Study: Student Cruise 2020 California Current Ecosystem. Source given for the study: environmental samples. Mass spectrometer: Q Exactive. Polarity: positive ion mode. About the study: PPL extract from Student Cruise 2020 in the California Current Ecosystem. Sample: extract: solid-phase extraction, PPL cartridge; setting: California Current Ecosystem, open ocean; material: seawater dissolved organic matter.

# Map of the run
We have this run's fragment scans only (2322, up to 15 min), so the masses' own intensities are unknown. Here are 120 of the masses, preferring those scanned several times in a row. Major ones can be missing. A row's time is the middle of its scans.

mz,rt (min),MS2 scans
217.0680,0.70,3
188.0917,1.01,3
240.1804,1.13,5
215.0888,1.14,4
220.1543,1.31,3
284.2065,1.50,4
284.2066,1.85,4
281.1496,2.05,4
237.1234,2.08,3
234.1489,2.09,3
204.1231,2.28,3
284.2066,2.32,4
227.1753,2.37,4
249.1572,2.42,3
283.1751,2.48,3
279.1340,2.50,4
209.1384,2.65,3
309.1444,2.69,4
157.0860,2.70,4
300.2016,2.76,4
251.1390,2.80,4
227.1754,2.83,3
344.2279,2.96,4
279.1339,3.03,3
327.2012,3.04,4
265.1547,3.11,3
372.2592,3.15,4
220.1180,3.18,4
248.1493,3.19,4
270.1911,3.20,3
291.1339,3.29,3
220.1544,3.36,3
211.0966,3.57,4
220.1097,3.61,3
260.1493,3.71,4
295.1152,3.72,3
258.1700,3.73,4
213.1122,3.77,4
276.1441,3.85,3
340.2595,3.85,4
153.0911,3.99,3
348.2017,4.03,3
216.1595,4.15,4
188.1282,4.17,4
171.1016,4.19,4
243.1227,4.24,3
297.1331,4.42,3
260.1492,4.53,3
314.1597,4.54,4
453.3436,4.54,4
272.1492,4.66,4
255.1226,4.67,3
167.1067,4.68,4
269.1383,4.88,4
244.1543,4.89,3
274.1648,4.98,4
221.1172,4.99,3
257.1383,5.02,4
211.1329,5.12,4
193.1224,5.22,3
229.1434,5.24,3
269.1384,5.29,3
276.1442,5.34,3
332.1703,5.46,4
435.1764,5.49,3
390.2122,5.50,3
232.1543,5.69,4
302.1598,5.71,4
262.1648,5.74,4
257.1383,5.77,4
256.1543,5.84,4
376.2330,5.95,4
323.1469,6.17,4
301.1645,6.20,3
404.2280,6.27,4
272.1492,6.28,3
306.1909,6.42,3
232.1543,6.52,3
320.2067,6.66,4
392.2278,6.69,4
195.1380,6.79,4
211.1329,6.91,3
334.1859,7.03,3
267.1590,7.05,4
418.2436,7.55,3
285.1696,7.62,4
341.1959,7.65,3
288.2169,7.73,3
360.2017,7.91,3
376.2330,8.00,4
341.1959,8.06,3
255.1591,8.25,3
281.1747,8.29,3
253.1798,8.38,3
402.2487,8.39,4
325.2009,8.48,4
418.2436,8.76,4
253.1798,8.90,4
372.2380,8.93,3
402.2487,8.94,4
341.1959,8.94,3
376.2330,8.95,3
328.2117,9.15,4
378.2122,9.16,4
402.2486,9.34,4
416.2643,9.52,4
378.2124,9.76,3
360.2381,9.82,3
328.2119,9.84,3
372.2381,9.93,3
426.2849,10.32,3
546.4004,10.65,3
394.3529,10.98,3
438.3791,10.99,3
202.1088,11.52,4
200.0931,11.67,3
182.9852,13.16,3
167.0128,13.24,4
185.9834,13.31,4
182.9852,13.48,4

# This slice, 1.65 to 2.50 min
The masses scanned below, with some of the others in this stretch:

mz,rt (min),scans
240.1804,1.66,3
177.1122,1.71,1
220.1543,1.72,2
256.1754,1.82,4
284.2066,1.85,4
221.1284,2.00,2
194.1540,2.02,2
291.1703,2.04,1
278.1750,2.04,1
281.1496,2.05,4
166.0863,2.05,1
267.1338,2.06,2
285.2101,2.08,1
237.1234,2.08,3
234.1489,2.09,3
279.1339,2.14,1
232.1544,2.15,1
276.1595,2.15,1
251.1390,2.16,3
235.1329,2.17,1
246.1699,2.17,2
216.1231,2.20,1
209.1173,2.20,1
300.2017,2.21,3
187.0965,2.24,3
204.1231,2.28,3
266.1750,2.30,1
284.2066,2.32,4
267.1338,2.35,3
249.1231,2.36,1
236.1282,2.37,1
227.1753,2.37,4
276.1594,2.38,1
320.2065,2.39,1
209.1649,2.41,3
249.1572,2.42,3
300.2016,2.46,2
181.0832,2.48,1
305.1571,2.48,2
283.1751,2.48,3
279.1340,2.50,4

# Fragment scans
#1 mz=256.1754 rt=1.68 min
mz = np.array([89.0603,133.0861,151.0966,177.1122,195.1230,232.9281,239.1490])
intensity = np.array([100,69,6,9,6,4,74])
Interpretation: Best structure, with high confidence: pentaethylene glycol, OCCOCCOCCOCCOCCO (C10H22O6, [M+NH4]+).
Peak formulas, by exact mass:
89.0603 = C4H9O2+ (piece *CCOCCO)
133.0861 = C6H13O3+ (piece *CCOCCOCCO)
151.0966 = C6H15O4+ (piece *OCCOCCOCCO)
177.1122 = C8H17O4+ (piece *CCOCCOCCOCCO)
195.1230 = C8H19O5+ (piece *OCCOCCOCCOCCO)
239.1490 = C10H23O6+ loss of NH3
Ranked candidates for C10H22O6 [M+NH4]+:
pentaethylene glycol, OCCOCCOCCOCCOCCO (0.91)
something else (0.09)

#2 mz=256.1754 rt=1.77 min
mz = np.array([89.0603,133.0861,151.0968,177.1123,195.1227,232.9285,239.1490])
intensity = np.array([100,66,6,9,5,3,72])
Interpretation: Best structure, with high confidence: pentaethylene glycol, OCCOCCOCCOCCOCCO (C10H22O6, [M+NH4]+).
Peak formulas, by exact mass:
89.0603 = C4H9O2+ (piece *CCOCCO)
133.0861 = C6H13O3+ (piece *CCOCCOCCO)
151.0968 = C6H15O4+ (piece *OCCOCCOCCO)
177.1123 = C8H17O4+ (piece *CCOCCOCCOCCO)
195.1227 = C8H19O5+ (piece *OCCOCCOCCOCCO)
239.1490 = C10H23O6+ loss of NH3
Ranked candidates for C10H22O6 [M+NH4]+:
pentaethylene glycol, OCCOCCOCCOCCOCCO (0.91)
something else (0.09)

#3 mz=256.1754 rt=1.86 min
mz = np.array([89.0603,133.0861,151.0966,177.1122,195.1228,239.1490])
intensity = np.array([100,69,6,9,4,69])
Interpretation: Best structure, with high confidence: pentaethylene glycol, OCCOCCOCCOCCOCCO (C10H22O6, [M+NH4]+).
Peak formulas, by exact mass:
89.0603 = C4H9O2+ (piece *CCOCCO)
133.0861 = C6H13O3+ (piece *CCOCCOCCO)
151.0966 = C6H15O4+ (piece *OCCOCCOCCO)
177.1122 = C8H17O4+ (piece *CCOCCOCCOCCO)
195.1228 = C8H19O5+ (piece *OCCOCCOCCOCCO)
239.1490 = C10H23O6+ loss of NH3
Ranked candidates for C10H22O6 [M+NH4]+:
pentaethylene glycol, OCCOCCOCCOCCOCCO (0.91)
something else (0.09)

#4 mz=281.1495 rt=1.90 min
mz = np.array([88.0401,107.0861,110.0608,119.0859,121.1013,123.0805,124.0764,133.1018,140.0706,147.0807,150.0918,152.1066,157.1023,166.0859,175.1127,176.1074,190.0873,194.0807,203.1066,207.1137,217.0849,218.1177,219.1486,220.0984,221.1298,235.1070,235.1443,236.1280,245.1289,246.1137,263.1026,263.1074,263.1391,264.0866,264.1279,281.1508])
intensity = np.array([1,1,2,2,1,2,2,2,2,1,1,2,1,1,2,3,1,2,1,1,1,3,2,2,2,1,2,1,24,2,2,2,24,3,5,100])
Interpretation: Ion formula C14H21N2O4+; adduct and structure open.
Peak formulas, by exact mass:
88.0401 = C3H6NO2+
107.0861 = C8H11+
110.0608 = C6H8NO+
119.0859 = C9H11+
124.0764 = C7H10NO+
133.1018 = C10H13+
140.0706 = C7H10NO2+
147.0807 = C10H11O+
150.0918 = C9H12NO+
152.1066 = C9H14NO+
157.1023 = C12H13+
166.0859 = C9H12NO2+
175.1127 = C12H15O+
176.1074 = C11H14NO+
190.0873 = C11H12NO2+ loss of C3H9NO2
203.1066 = C13H15O2+ loss of CH6N2O2
207.1137 = C11H15N2O2+ loss of C3H6O2
218.1177 = C13H16NO2+ loss of CH5NO2
220.0984 = C12H14NO3+ loss of C2H7NO
221.1298 = C12H17N2O2+ loss of C2H4O2
235.1443 = C13H19N2O2+ loss of CH2O2
236.1280 = C13H18NO3+ loss of CH3NO
245.1289 = C14H17N2O2+ loss of 2 H2O
246.1137 = C14H16NO3+ loss of H2O + NH3
263.1391 = C14H19N2O3+ loss of H2O
281.1508 = C14H21N2O4+ (precursor)
Ranked candidates for C14H20N2O4 [M+H]+:
NCCCC(NC(Cc1ccccc1)C(=O)O)C(=O)O (0.15)
2,5-bis(propylamino)terephthalic acid, CCCNc1cc(C(=O)O)c(NCCC)cc1C(=O)O (0.09)
something else (0.76)

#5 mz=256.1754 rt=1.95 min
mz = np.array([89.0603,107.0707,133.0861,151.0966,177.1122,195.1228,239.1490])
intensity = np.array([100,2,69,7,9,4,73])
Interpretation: Best structure, with high confidence: pentaethylene glycol, OCCOCCOCCOCCOCCO (C10H22O6, [M+NH4]+).
Peak formulas, by exact mass:
89.0603 = C4H9O2+ (piece *CCOCCO)
133.0861 = C6H13O3+ (piece *CCOCCOCCO)
151.0966 = C6H15O4+ (piece *OCCOCCOCCO)
177.1122 = C8H17O4+ (piece *CCOCCOCCOCCO)
195.1228 = C8H19O5+ (piece *OCCOCCOCCOCCO)
239.1490 = C10H23O6+ loss of NH3
Ranked candidates for C10H22O6 [M+NH4]+:
pentaethylene glycol, OCCOCCOCCOCCOCCO (0.91)
something else (0.09)

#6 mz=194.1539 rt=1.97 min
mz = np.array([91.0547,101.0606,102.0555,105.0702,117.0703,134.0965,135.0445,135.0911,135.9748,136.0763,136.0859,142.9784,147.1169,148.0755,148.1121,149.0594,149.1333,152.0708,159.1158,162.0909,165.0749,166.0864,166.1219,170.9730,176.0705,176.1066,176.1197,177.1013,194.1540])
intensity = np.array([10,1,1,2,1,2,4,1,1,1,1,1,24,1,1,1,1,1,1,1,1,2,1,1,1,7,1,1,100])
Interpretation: Ion formula C12H20NO+; adduct and structure open.
Peak formulas, by exact mass:
91.0547 = C7H7+
105.0702 = C8H9+ loss of C4H11NO
134.0965 = C9H12N+ loss of C3H8O
147.1169 = C11H15+ loss of CH5NO
194.1540 = C12H20NO+ (precursor)

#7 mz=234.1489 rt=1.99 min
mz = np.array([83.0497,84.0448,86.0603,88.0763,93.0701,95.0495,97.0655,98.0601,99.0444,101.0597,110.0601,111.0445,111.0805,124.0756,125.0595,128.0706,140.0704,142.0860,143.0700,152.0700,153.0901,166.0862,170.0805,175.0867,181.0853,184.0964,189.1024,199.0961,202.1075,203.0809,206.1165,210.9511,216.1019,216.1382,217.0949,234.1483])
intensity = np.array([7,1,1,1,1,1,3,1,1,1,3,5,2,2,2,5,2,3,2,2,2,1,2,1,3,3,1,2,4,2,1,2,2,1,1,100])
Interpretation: Ion formula C14H20NO2+; adduct and structure open.
Peak formulas, by exact mass:
83.0497 = C5H7O+
84.0448 = C4H6NO+
86.0603 = C4H8NO+
88.0763 = C4H10NO+
93.0701 = C7H9+
95.0495 = C6H7O+
97.0655 = C6H9O+
98.0601 = C5H8NO+
99.0444 = C5H7O2+
101.0597 = C5H9O2+
110.0601 = C6H8NO+
111.0445 = C6H7O2+
111.0805 = C7H11O+
124.0756 = C7H10NO+
125.0595 = C7H9O2+
128.0706 = C6H10NO2+
140.0704 = C7H10NO2+ loss of C7H10
142.0860 = C7H12NO2+ loss of C7H8
166.0862 = C9H12NO2+ loss of C5H8
216.1382 = C14H18NO+ loss of H2O
234.1483 = C14H20NO2+ (precursor)

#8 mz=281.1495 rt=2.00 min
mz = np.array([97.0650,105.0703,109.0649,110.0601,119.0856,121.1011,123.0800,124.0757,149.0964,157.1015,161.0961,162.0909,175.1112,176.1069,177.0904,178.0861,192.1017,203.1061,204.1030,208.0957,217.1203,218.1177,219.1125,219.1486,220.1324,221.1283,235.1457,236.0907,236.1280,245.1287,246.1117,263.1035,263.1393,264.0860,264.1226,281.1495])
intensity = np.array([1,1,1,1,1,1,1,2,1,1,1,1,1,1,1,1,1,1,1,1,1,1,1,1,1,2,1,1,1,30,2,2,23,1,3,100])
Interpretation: Ion formula C14H21N2O4+; adduct and structure open.
Peak formulas, by exact mass:
124.0757 = C7H10NO+
218.1177 = C13H16NO2+ loss of CH5NO2
221.1283 = C12H17N2O2+ loss of C2H4O2
245.1287 = C14H17N2O2+ loss of 2 H2O
263.1393 = C14H19N2O3+ loss of H2O
281.1495 = C14H21N2O4+ (precursor)
Ranked candidates for C14H20N2O4 [M+H]+:
NCCCC(NC(Cc1ccccc1)C(=O)O)C(=O)O (0.15)
2,5-bis(propylamino)terephthalic acid, CCCNc1cc(C(=O)O)c(NCCC)cc1C(=O)O (0.09)
something else (0.76)

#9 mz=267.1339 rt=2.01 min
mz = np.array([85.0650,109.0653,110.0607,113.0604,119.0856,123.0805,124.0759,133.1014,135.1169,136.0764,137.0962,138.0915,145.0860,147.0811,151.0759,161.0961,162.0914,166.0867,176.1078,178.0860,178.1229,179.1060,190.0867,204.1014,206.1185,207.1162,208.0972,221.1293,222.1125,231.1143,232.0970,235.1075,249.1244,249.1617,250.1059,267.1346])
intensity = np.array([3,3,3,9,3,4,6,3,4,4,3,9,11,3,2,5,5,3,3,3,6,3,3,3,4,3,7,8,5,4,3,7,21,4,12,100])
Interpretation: Ion formula C13H19N2O4+; adduct and structure open.
Peak formulas, by exact mass:
85.0650 = C5H9O+
109.0653 = C7H9O+
110.0607 = C6H8NO+
113.0604 = C6H9O2+
119.0856 = C9H11+
124.0759 = C7H10NO+
133.1014 = C10H13+
135.1169 = C10H15+
136.0764 = C8H10NO+
138.0915 = C8H12NO+
145.0860 = C7H13O3+
147.0811 = C10H11O+
151.0759 = C9H11O2+
161.0961 = C11H13O+
162.0914 = C10H12NO+
166.0867 = C9H12NO2+
176.1078 = C11H14NO+ loss of C2H5NO3
178.0860 = C10H12NO2+ loss of C3H7NO2
178.1229 = C11H16NO+ loss of C2H3NO3
190.0867 = C11H12NO2+ loss of C2H7NO2
206.1185 = C12H16NO2+ loss of CH3NO2
208.0972 = C11H14NO3+ loss of C2H5NO
221.1293 = C12H17N2O2+ loss of CH2O2
222.1125 = C12H16NO3+ loss of CH3NO
231.1143 = C13H15N2O2+ loss of 2 H2O
232.0970 = C13H14NO3+ loss of H2O + NH3
249.1244 = C13H17N2O3+ loss of H2O
267.1346 = C13H19N2O4+ (precursor)

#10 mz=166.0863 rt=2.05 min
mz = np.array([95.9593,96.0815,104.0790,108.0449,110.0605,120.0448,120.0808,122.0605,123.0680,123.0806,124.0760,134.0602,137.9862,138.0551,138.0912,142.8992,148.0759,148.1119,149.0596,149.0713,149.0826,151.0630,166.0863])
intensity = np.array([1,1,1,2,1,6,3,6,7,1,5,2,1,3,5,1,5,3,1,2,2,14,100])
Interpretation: Ion formula C9H12NO2+; adduct and structure open.
Peak formulas, by exact mass:
96.0815 = C6H10N+ loss of C3H2O2
108.0449 = C6H6NO+ loss of C3H6O
110.0605 = C6H8NO+ loss of C3H4O
120.0448 = C7H6NO+ loss of C2H6O
120.0808 = C8H10N+ loss of CH2O2
122.0605 = C7H8NO+ loss of C2H4O
124.0760 = C7H10NO+ loss of C2H2O
134.0602 = C8H8NO+ loss of CH4O
138.0551 = C7H8NO2+ loss of C2H4
138.0912 = C8H12NO+ loss of CO
148.0759 = C9H10NO+ loss of H2O
149.0596 = C9H9O2+ loss of NH3
151.0630 = C8H9NO2+•
166.0863 = C9H12NO2+ (precursor)

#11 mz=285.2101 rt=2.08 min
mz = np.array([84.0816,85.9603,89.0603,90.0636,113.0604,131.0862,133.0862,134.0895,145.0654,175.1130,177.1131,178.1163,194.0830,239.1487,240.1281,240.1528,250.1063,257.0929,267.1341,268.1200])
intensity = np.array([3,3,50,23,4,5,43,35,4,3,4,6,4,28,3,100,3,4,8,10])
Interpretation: Ion formula C12H30NO6+; adduct and structure open. What was isolated is the M+1 isotope of that ion.

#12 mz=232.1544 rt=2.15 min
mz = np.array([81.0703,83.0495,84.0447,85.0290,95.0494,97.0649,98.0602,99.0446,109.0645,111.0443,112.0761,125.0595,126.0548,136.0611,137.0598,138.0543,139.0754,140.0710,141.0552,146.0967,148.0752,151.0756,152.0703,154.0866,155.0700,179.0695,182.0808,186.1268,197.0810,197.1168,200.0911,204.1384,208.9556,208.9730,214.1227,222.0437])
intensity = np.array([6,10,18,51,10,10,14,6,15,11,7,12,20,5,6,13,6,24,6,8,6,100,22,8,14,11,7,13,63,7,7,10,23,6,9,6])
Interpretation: Ion formula probably C11H22NO4+.
Peak formulas, by exact mass:
81.0703 = C6H9+
83.0495 = C5H7O+
84.0447 = C4H6NO+
85.0290 = C4H5O2+
95.0494 = C6H7O+
97.0649 = C6H9O+
98.0602 = C5H8NO+
99.0446 = C5H7O2+
109.0645 = C7H9O+
111.0443 = C6H7O2+
112.0761 = C6H10NO+
125.0595 = C7H9O2+
126.0548 = C6H8NO2+
136.0611 = C4H10NO4+ loss of C7H12
137.0598 = C8H9O2+
139.0754 = C8H11O2+
146.0967 = C10H12N+
151.0756 = C9H11O2+
152.0703 = C8H10NO2+
154.0866 = C8H12NO2+
155.0700 = C8H11O3+

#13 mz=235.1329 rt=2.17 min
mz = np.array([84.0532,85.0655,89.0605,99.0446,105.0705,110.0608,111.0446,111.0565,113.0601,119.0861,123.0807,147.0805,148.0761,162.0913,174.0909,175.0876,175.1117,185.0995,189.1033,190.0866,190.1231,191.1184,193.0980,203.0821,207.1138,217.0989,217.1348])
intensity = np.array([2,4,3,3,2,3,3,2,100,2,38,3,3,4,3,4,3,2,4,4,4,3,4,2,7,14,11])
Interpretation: Ion formula probably C14H19O3+. This ion alone may not settle the call.
Peak formulas, by exact mass:
113.0601 = C6H9O2+

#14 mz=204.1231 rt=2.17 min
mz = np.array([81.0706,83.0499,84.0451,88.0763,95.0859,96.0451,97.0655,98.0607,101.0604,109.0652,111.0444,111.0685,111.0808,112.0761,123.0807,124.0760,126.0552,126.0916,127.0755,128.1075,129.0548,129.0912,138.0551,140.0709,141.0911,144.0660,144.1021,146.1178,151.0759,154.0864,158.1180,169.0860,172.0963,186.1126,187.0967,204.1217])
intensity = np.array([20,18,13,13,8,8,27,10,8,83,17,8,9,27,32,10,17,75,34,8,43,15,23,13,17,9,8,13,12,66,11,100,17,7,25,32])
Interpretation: Ion formula C9H18NO4+; adduct and structure open.
Peak formulas, by exact mass:
81.0706 = C6H9+
83.0499 = C5H7O+
95.0859 = C7H11+
97.0655 = C6H9O+
101.0604 = C5H9O2+
109.0652 = C7H9O+
111.0444 = C6H7O2+
111.0808 = C7H11O+ loss of C2H7NO3
127.0755 = C7H11O2+ loss of C2H7NO2
129.0548 = C6H9O3+ loss of C3H9NO
129.0912 = C7H13O2+ loss of C2H5NO2
141.0911 = C8H13O2+ loss of CH5NO2
151.0759 = C9H11O2+ loss of 2 H2O + NH3
154.0864 = C8H12NO2+
158.1180 = C8H16NO2+ loss of CH2O2
169.0860 = C9H13O3+ loss of H2O + NH3
186.1126 = C9H16NO3+ loss of H2O
187.0967 = C9H15O4+ loss of NH3
204.1217 = C9H18NO4+ (precursor)

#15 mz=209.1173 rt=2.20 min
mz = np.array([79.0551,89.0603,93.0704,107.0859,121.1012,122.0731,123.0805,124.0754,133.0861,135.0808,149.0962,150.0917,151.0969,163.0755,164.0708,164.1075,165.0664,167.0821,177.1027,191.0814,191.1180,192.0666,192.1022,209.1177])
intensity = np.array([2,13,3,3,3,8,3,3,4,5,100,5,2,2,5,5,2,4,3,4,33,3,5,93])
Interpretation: C12H17O3+; most likely C12H16O3 as [M+H]+. No structure assigned.
Peak formulas, by exact mass:
135.0808 = C9H11O+ loss of C3H6O2
149.0962 = C10H13O+ loss of C2H4O2
209.1177 = C12H17O3+ (precursor)

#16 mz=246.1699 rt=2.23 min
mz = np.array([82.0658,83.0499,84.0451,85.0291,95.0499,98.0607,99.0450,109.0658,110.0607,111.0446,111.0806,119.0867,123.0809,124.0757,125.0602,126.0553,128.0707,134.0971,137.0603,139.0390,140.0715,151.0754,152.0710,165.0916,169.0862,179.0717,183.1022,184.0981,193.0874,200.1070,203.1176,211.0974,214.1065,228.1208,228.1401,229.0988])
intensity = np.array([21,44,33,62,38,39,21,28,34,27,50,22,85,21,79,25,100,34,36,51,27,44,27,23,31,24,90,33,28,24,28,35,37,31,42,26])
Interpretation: Ion formula probably C12H24NO4+.
Peak formulas, by exact mass:
82.0658 = C5H8N+
83.0499 = C5H7O+
84.0451 = C4H6NO+
85.0291 = C4H5O2+
95.0499 = C6H7O+
98.0607 = C5H8NO+
99.0450 = C5H7O2+
109.0658 = C7H9O+
110.0607 = C6H8NO+
111.0446 = C6H7O2+
111.0806 = C7H11O+
119.0867 = C9H11+
124.0757 = C7H10NO+
125.0602 = C7H9O2+
126.0553 = C6H8NO2+
128.0707 = C6H10NO2+
134.0971 = C9H12N+
151.0754 = C9H11O2+
165.0916 = C10H13O2+
169.0862 = C9H13O3+
183.1022 = C10H15O3+
184.0981 = C9H14NO3+

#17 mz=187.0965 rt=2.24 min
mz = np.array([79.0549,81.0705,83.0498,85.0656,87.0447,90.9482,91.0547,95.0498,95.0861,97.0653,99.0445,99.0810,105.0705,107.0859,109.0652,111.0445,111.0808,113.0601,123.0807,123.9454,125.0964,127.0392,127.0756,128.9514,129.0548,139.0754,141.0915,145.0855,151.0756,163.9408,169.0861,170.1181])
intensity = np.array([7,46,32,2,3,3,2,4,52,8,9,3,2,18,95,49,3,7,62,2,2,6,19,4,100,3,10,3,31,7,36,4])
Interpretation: Ion formula C9H15O4+; adduct and structure open.
Peak formulas, by exact mass:
79.0549 = C6H7+
81.0705 = C6H9+
83.0498 = C5H7O+
95.0498 = C6H7O+ loss of C3H8O3
95.0861 = C7H11+ loss of C2H4O4
97.0653 = C6H9O+ loss of C3H6O3
99.0445 = C5H7O2+ loss of C4H8O2
107.0859 = C8H11+ loss of CH4O4
109.0652 = C7H9O+ loss of C2H6O3
111.0445 = C6H7O2+ loss of C3H8O2
113.0601 = C6H9O2+ loss of C3H6O2
127.0392 = C6H7O3+ loss of C3H8O
127.0756 = C7H11O2+ loss of C2H4O2
129.0548 = C6H9O3+ loss of C3H6O
141.0915 = C8H13O2+ loss of CH2O2
151.0756 = C9H11O2+ loss of 2 H2O
169.0861 = C9H13O3+ loss of H2O

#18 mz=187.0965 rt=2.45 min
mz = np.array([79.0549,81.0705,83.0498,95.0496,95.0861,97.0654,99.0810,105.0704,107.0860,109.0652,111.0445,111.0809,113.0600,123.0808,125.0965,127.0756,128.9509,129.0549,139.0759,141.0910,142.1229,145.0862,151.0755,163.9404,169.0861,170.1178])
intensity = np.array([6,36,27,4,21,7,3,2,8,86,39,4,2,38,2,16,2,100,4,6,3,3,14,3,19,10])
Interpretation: Ion formula C9H15O4+; adduct and structure open.
Peak formulas, by exact mass:
79.0549 = C6H7+
81.0705 = C6H9+
83.0498 = C5H7O+
95.0861 = C7H11+ loss of C2H4O4
97.0654 = C6H9O+ loss of C3H6O3
107.0860 = C8H11+ loss of CH4O4
109.0652 = C7H9O+ loss of C2H6O3
111.0445 = C6H7O2+ loss of C3H8O2
111.0809 = C7H11O+ loss of C2H4O3
127.0756 = C7H11O2+ loss of C2H4O2
129.0549 = C6H9O3+ loss of C3H6O
141.0910 = C8H13O2+ loss of CH2O2
151.0755 = C9H11O2+ loss of 2 H2O
169.0861 = C9H13O3+ loss of H2O

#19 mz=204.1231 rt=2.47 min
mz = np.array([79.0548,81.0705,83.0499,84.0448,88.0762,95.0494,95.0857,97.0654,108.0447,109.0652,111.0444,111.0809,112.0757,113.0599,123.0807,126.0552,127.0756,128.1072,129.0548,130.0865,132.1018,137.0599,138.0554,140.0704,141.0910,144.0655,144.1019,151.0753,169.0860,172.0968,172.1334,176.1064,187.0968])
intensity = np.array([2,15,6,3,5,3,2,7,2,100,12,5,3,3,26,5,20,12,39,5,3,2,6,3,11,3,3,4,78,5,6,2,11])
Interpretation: Ion formula C9H18NO4+; adduct and structure open.
Peak formulas, by exact mass:
81.0705 = C6H9+
83.0499 = C5H7O+
97.0654 = C6H9O+
109.0652 = C7H9O+
111.0444 = C6H7O2+
111.0809 = C7H11O+ loss of C2H7NO3
127.0756 = C7H11O2+ loss of C2H7NO2
129.0548 = C6H9O3+ loss of C3H9NO
141.0910 = C8H13O2+ loss of CH5NO2
169.0860 = C9H13O3+ loss of H2O + NH3
172.0968 = C8H14NO3+ loss of CH4O
187.0968 = C9H15O4+ loss of NH3

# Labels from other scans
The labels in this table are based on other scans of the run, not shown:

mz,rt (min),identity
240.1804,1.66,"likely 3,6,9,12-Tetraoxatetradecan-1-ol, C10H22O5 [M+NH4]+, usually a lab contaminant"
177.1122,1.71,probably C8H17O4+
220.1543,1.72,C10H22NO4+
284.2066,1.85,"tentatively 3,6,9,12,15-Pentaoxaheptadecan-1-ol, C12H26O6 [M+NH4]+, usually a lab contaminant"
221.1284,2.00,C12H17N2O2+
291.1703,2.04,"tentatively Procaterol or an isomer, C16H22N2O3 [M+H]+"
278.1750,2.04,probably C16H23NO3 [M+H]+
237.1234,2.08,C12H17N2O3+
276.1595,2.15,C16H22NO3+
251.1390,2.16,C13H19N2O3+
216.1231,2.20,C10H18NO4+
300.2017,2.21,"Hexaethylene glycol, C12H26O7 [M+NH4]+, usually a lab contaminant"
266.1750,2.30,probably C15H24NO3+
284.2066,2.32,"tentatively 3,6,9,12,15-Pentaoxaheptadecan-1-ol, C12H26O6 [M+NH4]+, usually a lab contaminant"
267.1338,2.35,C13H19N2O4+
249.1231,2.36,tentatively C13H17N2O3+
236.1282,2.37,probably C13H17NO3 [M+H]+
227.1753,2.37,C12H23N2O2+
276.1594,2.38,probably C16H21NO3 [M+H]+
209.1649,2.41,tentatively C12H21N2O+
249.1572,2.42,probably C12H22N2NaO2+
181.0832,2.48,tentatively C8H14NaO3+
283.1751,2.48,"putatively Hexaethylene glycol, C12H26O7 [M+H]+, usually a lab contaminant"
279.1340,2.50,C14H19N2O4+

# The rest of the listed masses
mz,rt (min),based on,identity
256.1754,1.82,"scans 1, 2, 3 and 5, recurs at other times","pentaethylene glycol, C10H22O6 [M+NH4]+, usually a lab contaminant (perhaps background, or a peak's tail)"
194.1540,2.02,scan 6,C12H20NO+
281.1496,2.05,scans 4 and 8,C14H21N2O4+
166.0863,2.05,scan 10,C9H12NO2+
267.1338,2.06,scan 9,C13H19N2O4+
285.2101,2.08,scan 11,perhaps an isotope peak of C12H30NO6+
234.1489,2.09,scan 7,C14H20NO2+
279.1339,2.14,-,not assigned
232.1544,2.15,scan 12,tentatively C11H22NO4+
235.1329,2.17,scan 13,tentatively C14H19O3+
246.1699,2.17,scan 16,tentatively C12H24NO4+
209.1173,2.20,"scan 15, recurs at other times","probably C12H16O3 [M+H]+ (perhaps background, or a peak's tail)"
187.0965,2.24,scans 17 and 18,C9H15O4+
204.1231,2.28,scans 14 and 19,C9H18NO4+
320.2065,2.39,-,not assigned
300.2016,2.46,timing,"probably [M+NH4]+ of the molecule that gives 283.1751 (putatively Hexaethylene glycol), usually a lab contaminant"
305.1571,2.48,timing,"probably [M+Na]+ of the molecule that gives 283.1751 (putatively Hexaethylene glycol), usually a lab contaminant"

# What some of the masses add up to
- At 2.48 min, 3 masses probably come from one molecule, putatively Hexaethylene glycol (C12H26O7), usually a lab contaminant: 283.1751 [M+H]+, 305.1571 [M+Na]+ and 300.2016 [M+NH4]+.